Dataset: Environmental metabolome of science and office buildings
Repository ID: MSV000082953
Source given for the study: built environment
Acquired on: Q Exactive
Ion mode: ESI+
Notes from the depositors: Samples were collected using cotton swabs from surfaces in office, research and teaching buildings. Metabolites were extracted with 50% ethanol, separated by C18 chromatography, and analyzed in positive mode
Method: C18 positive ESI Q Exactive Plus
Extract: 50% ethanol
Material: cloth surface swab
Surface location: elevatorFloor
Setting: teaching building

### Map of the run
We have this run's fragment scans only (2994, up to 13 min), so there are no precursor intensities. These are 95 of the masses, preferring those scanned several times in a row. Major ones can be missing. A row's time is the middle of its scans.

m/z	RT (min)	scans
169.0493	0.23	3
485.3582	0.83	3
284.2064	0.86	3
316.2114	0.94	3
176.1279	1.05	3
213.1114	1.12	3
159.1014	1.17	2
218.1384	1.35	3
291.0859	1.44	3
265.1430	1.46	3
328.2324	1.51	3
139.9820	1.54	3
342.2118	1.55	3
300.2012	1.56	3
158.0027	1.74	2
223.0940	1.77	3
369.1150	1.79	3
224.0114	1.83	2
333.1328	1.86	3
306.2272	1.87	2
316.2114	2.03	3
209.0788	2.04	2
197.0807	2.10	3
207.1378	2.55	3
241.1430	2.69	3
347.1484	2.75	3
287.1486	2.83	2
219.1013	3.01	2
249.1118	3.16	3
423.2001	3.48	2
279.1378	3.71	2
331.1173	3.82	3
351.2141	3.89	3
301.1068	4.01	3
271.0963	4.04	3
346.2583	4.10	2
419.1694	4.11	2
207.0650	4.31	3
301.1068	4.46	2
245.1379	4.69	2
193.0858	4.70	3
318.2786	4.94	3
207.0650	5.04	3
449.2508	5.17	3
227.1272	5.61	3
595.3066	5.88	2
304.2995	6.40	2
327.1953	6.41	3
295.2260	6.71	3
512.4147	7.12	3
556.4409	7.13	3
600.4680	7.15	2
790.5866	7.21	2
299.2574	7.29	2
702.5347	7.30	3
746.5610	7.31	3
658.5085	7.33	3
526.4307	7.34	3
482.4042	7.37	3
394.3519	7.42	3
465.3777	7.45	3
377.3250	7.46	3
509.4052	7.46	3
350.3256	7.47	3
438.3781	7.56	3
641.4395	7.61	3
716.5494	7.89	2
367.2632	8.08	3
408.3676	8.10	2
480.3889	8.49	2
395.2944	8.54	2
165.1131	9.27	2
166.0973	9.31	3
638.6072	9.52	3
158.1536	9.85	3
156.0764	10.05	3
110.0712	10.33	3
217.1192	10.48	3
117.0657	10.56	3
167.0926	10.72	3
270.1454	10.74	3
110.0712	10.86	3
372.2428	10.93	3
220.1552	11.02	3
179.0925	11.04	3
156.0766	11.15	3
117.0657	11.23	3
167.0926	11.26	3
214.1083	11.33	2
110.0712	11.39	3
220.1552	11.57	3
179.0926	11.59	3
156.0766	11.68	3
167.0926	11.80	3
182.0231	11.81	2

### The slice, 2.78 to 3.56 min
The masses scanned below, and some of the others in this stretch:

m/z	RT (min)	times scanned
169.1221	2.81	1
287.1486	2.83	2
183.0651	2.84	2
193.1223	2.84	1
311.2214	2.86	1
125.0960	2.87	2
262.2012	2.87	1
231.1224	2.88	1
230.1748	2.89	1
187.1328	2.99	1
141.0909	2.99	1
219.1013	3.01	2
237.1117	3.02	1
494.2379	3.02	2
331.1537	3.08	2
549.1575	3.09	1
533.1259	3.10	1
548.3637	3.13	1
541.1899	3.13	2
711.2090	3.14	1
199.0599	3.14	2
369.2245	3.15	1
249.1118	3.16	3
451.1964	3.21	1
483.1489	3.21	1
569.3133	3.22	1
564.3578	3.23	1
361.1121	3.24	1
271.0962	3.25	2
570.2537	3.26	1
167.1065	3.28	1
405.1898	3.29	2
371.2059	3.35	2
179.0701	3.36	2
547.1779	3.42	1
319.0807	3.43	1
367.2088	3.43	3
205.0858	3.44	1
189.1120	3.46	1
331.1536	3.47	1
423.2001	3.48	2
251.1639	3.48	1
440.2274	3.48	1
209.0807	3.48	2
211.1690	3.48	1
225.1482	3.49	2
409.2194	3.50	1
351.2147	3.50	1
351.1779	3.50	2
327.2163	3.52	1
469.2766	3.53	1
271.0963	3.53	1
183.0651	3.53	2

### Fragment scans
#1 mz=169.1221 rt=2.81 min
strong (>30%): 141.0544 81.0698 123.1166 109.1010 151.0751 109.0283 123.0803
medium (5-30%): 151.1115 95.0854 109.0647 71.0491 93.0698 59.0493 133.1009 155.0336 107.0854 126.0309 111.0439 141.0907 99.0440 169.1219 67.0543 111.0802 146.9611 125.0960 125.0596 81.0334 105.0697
Ion C10H17O2+, likely [M+H]+ of C10H16O2; structure open.
Peak assignments:
59.0493: C3H7O+
67.0543: C5H7+
71.0491: C4H7O+ loss of C6H10O
81.0334: C5H5O+ loss of C5H12O
81.0698: C6H9+ loss of C4H8O2
93.0698: C7H9+ loss of C3H8O2
95.0854: C7H11+ loss of C3H6O2
99.0440: C5H7O2+ loss of C5H10
105.0697: C8H9+
107.0854: C8H11+ loss of C2H6O2
109.0647: C7H9O+ loss of C3H8O
109.1010: C8H13+ loss of C2H4O2
111.0439: C6H7O2+ loss of C4H10
111.0802: C7H11O+ loss of C3H6O
123.0803: C8H11O+ loss of C2H6O
123.1166: C9H15+ loss of CH2O2
125.0596: C7H9O2+ loss of C3H8
125.0960: C8H13O+ loss of C2H4O
133.1009: C10H13+ loss of 2 H2O
141.0907: C8H13O2+ loss of C2H4
151.1115: C10H15O+ loss of H2O
169.1219: C10H17O2+ precursor

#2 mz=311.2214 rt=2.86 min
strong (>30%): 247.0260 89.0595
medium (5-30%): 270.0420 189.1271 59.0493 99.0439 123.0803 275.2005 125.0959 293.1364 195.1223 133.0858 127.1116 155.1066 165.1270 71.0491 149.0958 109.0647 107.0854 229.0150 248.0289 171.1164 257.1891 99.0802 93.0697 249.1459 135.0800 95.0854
Tentative composition C18H31O4+. This spectrum alone may not be enough to confirm it.
Peak assignments:
59.0493: C3H7O+
71.0491: C4H7O+
93.0697: C7H9+
95.0854: C7H11+
99.0439: C5H7O2+
99.0802: C6H11O+
107.0854: C8H11+
109.0647: C7H9O+
123.0803: C8H11O+
125.0959: C8H13O+
127.1116: C8H15O+
135.0800: C9H11O+
149.0958: C10H13O+
155.1066: C9H15O2+
165.1270: C11H17O+
171.1164: C13H15+
257.1891: C18H25O+ loss of 3 H2O
275.2005: C18H27O2+ loss of 2 H2O

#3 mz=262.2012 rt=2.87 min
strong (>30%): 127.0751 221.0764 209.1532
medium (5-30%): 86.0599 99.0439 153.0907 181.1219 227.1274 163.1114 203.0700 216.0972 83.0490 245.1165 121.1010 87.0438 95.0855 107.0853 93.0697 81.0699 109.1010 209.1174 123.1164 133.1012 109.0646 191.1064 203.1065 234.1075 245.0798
Tentative composition C13H28NO4+.
Peak assignments:
81.0699: C6H9+
83.0490: C5H7O+
87.0438: C4H7O2+
93.0697: C7H9+
95.0855: C7H11+
99.0439: C5H7O2+
107.0853: C8H11+
109.0646: C7H9O+
109.1010: C8H13+
121.1010: C9H13+
123.1164: C9H15+
127.0751: C7H11O2+
133.1012: C10H13+
163.1114: C11H15O+
181.1219: C11H17O2+
209.1532: C13H21O2+ loss of 2 H2O + NH3

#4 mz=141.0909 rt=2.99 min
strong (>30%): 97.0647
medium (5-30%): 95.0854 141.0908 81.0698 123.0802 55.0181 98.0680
The ion is C8H13O2+. This scan alone may not settle the call.
Peak assignments:
55.0181: C3H3O+ loss of C5H10O
81.0698: C6H9+ loss of C2H4O2
95.0854: C7H11+ loss of CH2O2
97.0647: C6H9O+ loss of C2H4O
123.0802: C8H11O+ loss of H2O
141.0908: C8H13O2+ precursor

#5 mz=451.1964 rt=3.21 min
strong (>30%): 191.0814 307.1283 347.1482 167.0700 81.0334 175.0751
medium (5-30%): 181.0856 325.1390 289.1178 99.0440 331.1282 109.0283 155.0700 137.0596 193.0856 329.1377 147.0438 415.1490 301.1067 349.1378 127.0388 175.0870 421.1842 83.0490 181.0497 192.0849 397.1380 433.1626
Ion C23H31O9+, likely [M+H]+ of C23H30O9; structure open. This scan alone may not settle the call.
Peak assignments:
81.0334: C5H5O+
83.0490: C5H7O+
99.0440: C5H7O2+
109.0283: C6H5O2+
127.0388: C6H7O3+
137.0596: C8H9O2+
147.0438: C9H7O2+
155.0700: C8H11O3+
167.0700: C9H11O3+
175.0751: C11H11O2+
181.0497: C9H9O4+
181.0856: C10H13O3+
301.1067: C17H17O5+
329.1377: C19H21O5+
347.1482: C19H23O6+
421.1842: C22H29O8+ loss of CH2O

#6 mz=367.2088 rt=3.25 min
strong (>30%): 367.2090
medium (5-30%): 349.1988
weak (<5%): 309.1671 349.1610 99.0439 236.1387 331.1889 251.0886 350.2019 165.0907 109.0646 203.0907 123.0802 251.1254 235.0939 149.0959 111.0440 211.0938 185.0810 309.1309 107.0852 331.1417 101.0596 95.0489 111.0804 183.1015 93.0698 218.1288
Ion C18H32NaO6+, likely [M+Na]+ of C18H32O6; structure open.
Peak assignments:
93.0698: C7H9+
95.0489: C6H7O+
99.0439: C5H7O2+
101.0596: C5H9O2+
107.0852: C8H11+
109.0646: C7H9O+
111.0440: C6H7O2+
111.0804: C7H11O+
123.0802: C8H11O+
149.0959: C10H13O+
165.0907: C10H13O2+
183.1015: C10H15O3+
185.0810: C9H13O4+
203.0907: C9H15O5+
211.0938: C9H16NaO4+
235.0939: C11H16NaO4+
251.0886: C11H16NaO5+
251.1254: C12H20NaO4+
309.1309: C14H22NaO6+ loss of C4H10
309.1671: C15H26NaO5+ loss of C3H6O
349.1988: C18H30NaO5+ loss of H2O
367.2090: C18H32NaO6+ precursor

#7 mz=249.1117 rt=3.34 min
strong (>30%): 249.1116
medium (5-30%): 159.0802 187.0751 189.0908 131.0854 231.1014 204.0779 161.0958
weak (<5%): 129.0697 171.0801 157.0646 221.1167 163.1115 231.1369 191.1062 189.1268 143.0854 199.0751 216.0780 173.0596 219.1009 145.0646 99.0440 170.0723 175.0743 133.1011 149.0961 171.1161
The ion is C14H17O4+.
Peak assignments:
99.0440: C5H7O2+
129.0697: C10H9+
131.0854: C10H11+
133.1011: C10H13+
143.0854: C11H11+
145.0646: C10H9O+
149.0961: C10H13O+
157.0646: C11H9O+ loss of C3H8O3
159.0802: C11H11O+ loss of C3H6O3
161.0958: C11H13O+ loss of C3H4O3
163.1115: C11H15O+ loss of C3H2O3
170.0723: C12H10O+•
171.0801: C12H11O+ loss of C2H6O3
171.1161: C13H15+ loss of CH2O4
173.0596: C11H9O2+ loss of C3H8O2
175.0743: C11H11O2+ loss of C3H6O2
187.0751: C12H11O2+ loss of C2H6O2
189.0908: C12H13O2+ loss of C2H4O2
191.1062: C12H15O2+ loss of C2H2O2
199.0751: C13H11O2+
204.0779: C12H12O3+•
216.0780: C13H12O3+•
219.1009: C13H15O3+ loss of CH2O
221.1167: C13H17O3+ loss of CO
231.1014: C14H15O3+ loss of H2O
249.1116: C14H17O4+ precursor

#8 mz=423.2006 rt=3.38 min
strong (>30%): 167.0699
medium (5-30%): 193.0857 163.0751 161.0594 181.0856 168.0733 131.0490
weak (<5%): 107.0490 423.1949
The ion is C22H31O8+. Possibly formed in the source.
Peak assignments:
107.0490: C7H7O+
131.0490: C9H7O+
161.0594: C10H9O2+
163.0751: C10H11O2+
167.0699: C9H11O3+
181.0856: C10H13O3+
193.0857: C11H13O3+

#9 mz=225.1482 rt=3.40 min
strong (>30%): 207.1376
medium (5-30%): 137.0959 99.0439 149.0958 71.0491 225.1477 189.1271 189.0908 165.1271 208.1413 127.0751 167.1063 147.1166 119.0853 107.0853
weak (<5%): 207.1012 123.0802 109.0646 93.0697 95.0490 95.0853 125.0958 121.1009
The ion is C13H21O3+.
Peak assignments:
71.0491: C4H7O+
93.0697: C7H9+
95.0490: C6H7O+
95.0853: C7H11+
99.0439: C5H7O2+
107.0853: C8H11+
109.0646: C7H9O+
119.0853: C9H11+
121.1009: C9H13+
123.0802: C8H11O+
125.0958: C8H13O+
127.0751: C7H11O2+ loss of C6H10O
137.0959: C9H13O+ loss of C4H8O2
147.1166: C11H15+ loss of C2H6O3
149.0958: C10H13O+ loss of C3H8O2
165.1271: C11H17O+ loss of C2H4O2
167.1063: C10H15O2+ loss of C3H6O
189.1271: C13H17O+ loss of 2 H2O
207.1376: C13H19O2+ loss of H2O
225.1477: C13H21O3+ precursor

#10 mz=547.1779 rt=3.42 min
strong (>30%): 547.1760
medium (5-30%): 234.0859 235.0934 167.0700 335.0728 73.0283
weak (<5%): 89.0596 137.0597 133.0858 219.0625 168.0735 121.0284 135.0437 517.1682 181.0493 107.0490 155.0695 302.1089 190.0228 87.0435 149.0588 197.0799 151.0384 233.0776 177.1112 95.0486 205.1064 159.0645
Tentative composition C25H32NaO12+.
Peak assignments:
73.0283: C3H5O2+
87.0435: C4H7O2+
89.0596: C4H9O2+
95.0486: C6H7O+
107.0490: C7H7O+
121.0284: C7H5O2+
133.0858: C6H13O3+
135.0437: C8H7O2+
137.0597: C8H9O2+
149.0588: C9H9O2+
151.0384: C8H7O3+
155.0695: C8H11O3+
159.0645: C7H11O4+
167.0700: C9H11O3+
177.1112: C8H17O4+
181.0493: C9H9O4+
197.0799: C10H13O4+
205.1064: C9H17O5+
219.0625: C10H12NaO4+
233.0776: C11H14NaO4+
234.0859: C11H15NaO4+•
235.0934: C11H16NaO4+
335.0728: C14H16NaO8+
517.1682: C24H30NaO11+ loss of CH2O
547.1760: C25H32NaO12+ precursor

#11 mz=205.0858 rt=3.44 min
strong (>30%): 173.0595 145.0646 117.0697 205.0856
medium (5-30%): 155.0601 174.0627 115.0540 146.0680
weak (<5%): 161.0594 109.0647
The ion is C12H13O3+.
Peak assignments:
109.0647: C7H9O+ loss of C5H4O2
115.0540: C9H7+ loss of C3H6O3
117.0697: C9H9+ loss of C3H4O3
145.0646: C10H9O+ loss of C2H4O2
161.0594: C10H9O2+ loss of C2H4O
173.0595: C11H9O2+ loss of CH4O
205.0856: C12H13O3+ precursor

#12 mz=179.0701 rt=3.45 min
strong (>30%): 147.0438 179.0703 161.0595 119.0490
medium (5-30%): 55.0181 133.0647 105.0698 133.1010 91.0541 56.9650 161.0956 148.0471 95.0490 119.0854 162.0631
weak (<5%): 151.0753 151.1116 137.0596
Level 2: Coniferyl aldehyde | C10H10O3 | [M+H]+ | COc1cc(C=CC=O)ccc1O.
Peak assignments:
55.0181: C3H3O+
91.0541: C7H7+ benzyl/tropylium
95.0490: C6H7O+ loss of C4H4O2
105.0698: C8H9+ loss of C2H2O3
119.0490: C8H7O+ loss of C2H4O2
133.0647: C9H9O+ loss of CH2O2
137.0596: C8H9O2+ loss of C2H2O
147.0438: C9H7O2+ coumaroyl acylium
151.0753: C9H11O2+ loss of CO
161.0595: C10H9O2+ loss of H2O
179.0703: C10H11O3+ precursor

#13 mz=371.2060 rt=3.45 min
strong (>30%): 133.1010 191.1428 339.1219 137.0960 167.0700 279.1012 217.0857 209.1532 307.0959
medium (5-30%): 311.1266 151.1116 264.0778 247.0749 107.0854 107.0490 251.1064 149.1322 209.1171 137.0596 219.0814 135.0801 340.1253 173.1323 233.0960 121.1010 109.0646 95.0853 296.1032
The ion is C19H31O7+.
Peak assignments:
95.0853: C7H11+
107.0490: C7H7O+
107.0854: C8H11+
109.0646: C7H9O+
121.1010: C9H13+
133.1010: C10H13+
135.0801: C9H11O+
137.0596: C8H9O2+
137.0960: C9H13O+
149.1322: C11H17+
151.1116: C10H15O+
167.0700: C9H11O3+
173.1323: C13H17+
191.1428: C13H19O+
209.1171: C12H17O3+
209.1532: C13H21O2+

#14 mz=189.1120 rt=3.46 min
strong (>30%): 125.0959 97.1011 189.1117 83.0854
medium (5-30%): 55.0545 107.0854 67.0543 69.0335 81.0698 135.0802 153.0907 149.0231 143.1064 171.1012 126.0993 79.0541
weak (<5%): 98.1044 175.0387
C9H16O4, seen as [M+H]+. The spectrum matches Azelaic acid, O=C(O)CCCCCCCC(=O)O (MSI level 2). In shorthand, FA 9:1;O2.
Peak assignments:
55.0545: C4H7+
67.0543: C5H7+
69.0335: C4H5O+
79.0541: C6H7+
81.0698: C6H9+
83.0854: C6H11+
97.1011: C7H13+ loss of C2H4O4
107.0854: C8H11+
125.0959: C8H13O+ loss of CH2O2 + H2O
135.0802: C9H11O+ loss of 3 H2O
143.1064: C8H15O2+ loss of CH2O2
153.0907: C9H13O2+ loss of 2 H2O
171.1012: C9H15O3+ loss of H2O
189.1117: C9H17O4+ precursor

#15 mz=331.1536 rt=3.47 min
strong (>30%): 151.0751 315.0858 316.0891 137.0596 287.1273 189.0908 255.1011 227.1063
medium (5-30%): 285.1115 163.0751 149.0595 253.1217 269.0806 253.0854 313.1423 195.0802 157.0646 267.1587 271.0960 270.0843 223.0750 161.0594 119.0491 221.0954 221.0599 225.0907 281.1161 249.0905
Ion C19H23O5+, likely [M+H]+ of C19H22O5; structure open.
Peak assignments:
119.0491: C8H7O+
137.0596: C8H9O2+
149.0595: C9H9O2+
151.0751: C9H11O2+
157.0646: C11H9O+
161.0594: C10H9O2+
163.0751: C10H11O2+
189.0908: C12H13O2+
195.0802: C14H11O+
221.0954: C16H13O+
225.0907: C15H13O2+
227.1063: C15H15O2+
249.0905: C17H13O2+
253.0854: C16H13O3+
253.1217: C17H17O2+ loss of C2H6O3
255.1011: C16H15O3+ loss of C3H8O2
269.0806: C16H13O4+
271.0960: C16H15O4+ loss of C3H8O
281.1161: C18H17O3+
285.1115: C17H17O4+ loss of C2H6O
287.1273: C17H19O4+ loss of C2H4O
313.1423: C19H21O4+ loss of H2O

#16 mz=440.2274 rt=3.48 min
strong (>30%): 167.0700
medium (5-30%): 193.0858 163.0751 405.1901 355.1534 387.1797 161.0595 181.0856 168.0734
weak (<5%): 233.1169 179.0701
Tentatively 5,5'-Dimethoxysecoisolariciresinol, COc1cc(CC(CO)C(CO)Cc2cc(OC)c(O)c(OC)c2)cc(OC)c1O (C22H30O8, [M+NH4]+).
Peak assignments:
161.0595: C10H9O2+
163.0751: C10H11O2+
167.0700: C9H11O3+
179.0701: C10H11O3+
181.0856: C10H13O3+
193.0858: C11H13O3+
233.1169: C14H17O3+
355.1534: C21H23O5+
387.1797: C22H27O6+ loss of 2 H2O + NH3
405.1901: C22H29O7+ loss of H2O + NH3
Candidates for C22H30O8 [M+NH4]+, with the chance of each:
5,5'-Dimethoxysecoisolariciresinol, COc1cc(CC(CO)C(CO)Cc2cc(OC)c(O)c(OC)c2)cc(OC)c1O (0.54)
not listed (0.46)

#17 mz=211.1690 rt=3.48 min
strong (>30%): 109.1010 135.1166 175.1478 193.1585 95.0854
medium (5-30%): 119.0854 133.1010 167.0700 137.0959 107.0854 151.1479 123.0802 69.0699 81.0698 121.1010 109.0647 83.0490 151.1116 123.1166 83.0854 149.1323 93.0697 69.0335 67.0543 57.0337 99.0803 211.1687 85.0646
The ion is C13H23O2+.
Peak assignments:
57.0337: C3H5O+
67.0543: C5H7+
69.0335: C4H5O+
69.0699: C5H9+
81.0698: C6H9+
83.0490: C5H7O+
83.0854: C6H11+
85.0646: C5H9O+
93.0697: C7H9+
95.0854: C7H11+
99.0803: C6H11O+
107.0854: C8H11+
109.0647: C7H9O+
109.1010: C8H13+
121.1010: C9H13+ loss of C4H10O2
123.0802: C8H11O+ loss of C5H12O
123.1166: C9H15+ loss of C4H8O2
133.1010: C10H13+
135.1166: C10H15+ loss of C3H8O2
137.0959: C9H13O+ loss of C4H10O
149.1323: C11H17+ loss of C2H6O2
151.1116: C10H15O+ loss of C3H8O
151.1479: C11H19+ loss of C2H4O2
175.1478: C13H19+ loss of 2 H2O
193.1585: C13H21O+ loss of H2O
211.1687: C13H23O2+ precursor

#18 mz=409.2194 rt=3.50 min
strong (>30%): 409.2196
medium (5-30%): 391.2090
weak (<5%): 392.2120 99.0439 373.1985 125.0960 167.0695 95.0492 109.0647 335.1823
Ion C20H34NaO7+, likely [M+Na]+ of C20H34O7; structure open.
Peak assignments:
95.0492: C6H7O+
99.0439: C5H7O2+
109.0647: C7H9O+
125.0960: C8H13O+
167.0695: C9H11O3+
335.1823: C17H28NaO5+ loss of C3H6O2
391.2090: C20H32NaO6+ loss of H2O
409.2196: C20H34NaO7+ precursor
Candidates for C20H34O7 [M+Na]+, with the chance of each:
Rhodojaponin VI, CC1(O)CC23CC(O)C4(O)C(C(O)C(O)C4(C)C)C(C)(O)C2CCC1C3O (0.08)
Kalmitoxin I, CC1(O)CC23C(O)C1CCC2C(C)(O)C1CC(O)C(C)(C)C1(O)C(O)C3O (0.06)
not listed (0.86)

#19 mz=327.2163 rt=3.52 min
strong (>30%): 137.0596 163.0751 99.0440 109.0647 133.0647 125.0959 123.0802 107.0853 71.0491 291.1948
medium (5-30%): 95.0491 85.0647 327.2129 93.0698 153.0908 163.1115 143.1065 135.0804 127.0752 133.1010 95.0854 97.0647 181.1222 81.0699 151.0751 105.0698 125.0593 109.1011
The ion is C18H31O5+.
Peak assignments:
71.0491: C4H7O+
81.0699: C6H9+
85.0647: C5H9O+
93.0698: C7H9+
95.0491: C6H7O+
95.0854: C7H11+
97.0647: C6H9O+
99.0440: C5H7O2+
105.0698: C8H9+
107.0853: C8H11+
109.0647: C7H9O+
109.1011: C8H13+
123.0802: C8H11O+
125.0593: C7H9O2+
125.0959: C8H13O+
127.0752: C7H11O2+
133.0647: C9H9O+
133.1010: C10H13+
135.0804: C9H11O+
137.0596: C8H9O2+
143.1065: C8H15O2+
151.0751: C9H11O2+
153.0908: C9H13O2+
163.0751: C10H11O2+
163.1115: C11H15O+
181.1222: C11H17O2+
291.1948: C18H27O3+ loss of 2 H2O
327.2129: C18H31O5+ precursor

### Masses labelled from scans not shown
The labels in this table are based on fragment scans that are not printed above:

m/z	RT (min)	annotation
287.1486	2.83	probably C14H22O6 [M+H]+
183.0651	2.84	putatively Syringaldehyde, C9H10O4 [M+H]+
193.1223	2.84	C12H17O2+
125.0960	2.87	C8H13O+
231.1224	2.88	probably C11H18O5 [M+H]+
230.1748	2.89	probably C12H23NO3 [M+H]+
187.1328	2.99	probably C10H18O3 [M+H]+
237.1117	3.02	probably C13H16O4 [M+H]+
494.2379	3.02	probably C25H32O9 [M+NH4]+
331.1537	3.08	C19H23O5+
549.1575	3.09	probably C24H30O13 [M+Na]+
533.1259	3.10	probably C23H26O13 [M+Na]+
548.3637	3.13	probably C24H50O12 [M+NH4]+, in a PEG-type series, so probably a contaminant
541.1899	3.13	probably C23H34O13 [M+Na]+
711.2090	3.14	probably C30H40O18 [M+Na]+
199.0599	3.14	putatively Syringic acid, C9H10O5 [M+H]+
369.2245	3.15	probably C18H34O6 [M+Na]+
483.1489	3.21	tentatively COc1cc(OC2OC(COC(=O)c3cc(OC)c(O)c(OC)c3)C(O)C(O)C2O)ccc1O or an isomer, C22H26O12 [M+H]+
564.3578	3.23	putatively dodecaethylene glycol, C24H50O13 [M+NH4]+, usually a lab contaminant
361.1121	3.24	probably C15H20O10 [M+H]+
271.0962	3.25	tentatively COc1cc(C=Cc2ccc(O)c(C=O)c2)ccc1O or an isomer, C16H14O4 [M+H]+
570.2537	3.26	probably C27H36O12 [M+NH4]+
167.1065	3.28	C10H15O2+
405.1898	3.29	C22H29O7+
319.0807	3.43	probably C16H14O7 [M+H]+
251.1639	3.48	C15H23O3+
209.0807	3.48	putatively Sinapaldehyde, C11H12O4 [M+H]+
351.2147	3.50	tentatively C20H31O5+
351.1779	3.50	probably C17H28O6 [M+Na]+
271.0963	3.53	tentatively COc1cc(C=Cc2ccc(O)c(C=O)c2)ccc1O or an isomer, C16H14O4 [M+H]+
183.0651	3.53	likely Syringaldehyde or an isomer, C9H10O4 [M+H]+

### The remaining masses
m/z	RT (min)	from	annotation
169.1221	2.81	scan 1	probably C10H16O2 [M+H]+
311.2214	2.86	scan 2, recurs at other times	tentatively C18H31O4+ (perhaps background, or a peak's tail)
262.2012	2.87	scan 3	tentatively C13H28NO4+
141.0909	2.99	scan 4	probably C8H13O2+
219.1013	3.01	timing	probably [M+H-H2O]+ of the molecule that gives 237.1117 (C13H16O4)
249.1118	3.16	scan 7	C14H17O4+
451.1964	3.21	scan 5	probably C23H30O9 [M+H]+
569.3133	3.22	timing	probably [M+Na]+ of the molecule that gives 564.3578 (putatively dodecaethylene glycol), usually a lab contaminant
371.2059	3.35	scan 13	C19H31O7+
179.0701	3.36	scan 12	putatively Coniferyl aldehyde, C10H10O3 [M+H]+
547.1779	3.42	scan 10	tentatively C25H32NaO12+
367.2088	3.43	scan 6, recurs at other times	probably C18H32O6 [M+Na]+ (perhaps background, or a peak's tail)
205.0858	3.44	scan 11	C12H13O3+
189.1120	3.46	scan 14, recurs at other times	putatively Azelaic acid, C9H16O4 [M+H]+ (perhaps background, or a peak's tail)
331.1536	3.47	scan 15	probably C19H22O5 [M+H]+
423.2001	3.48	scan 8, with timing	probably [M+H]+ of the molecule that gives 440.2274 (tentatively 5,5'-Dimethoxysecoisolariciresinol)
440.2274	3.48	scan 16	tentatively 5,5'-Dimethoxysecoisolariciresinol, C22H30O8 [M+NH4]+
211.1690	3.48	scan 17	C13H23O2+
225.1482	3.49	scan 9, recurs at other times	C13H21O3+ (perhaps background, or a peak's tail)
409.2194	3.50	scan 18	probably C20H34O7 [M+Na]+
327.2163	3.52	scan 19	C18H31O5+
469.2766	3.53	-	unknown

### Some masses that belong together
- At 3.02 min, 2 masses probably come from one molecule, C13H16O4: 237.1117 [M+H]+ and 219.1013 [M+H-H2O]+.
- At 3.23 min, 2 masses probably come from one molecule, putatively dodecaethylene glycol (C24H50O13), usually a lab contaminant: 564.3578 [M+NH4]+ and 569.3133 [M+Na]+.
- At 3.48 min, 2 masses probably come from one molecule, tentatively 5,5'-Dimethoxysecoisolariciresinol (C22H30O8): 440.2274 [M+NH4]+ and 423.2001 [M+H]+.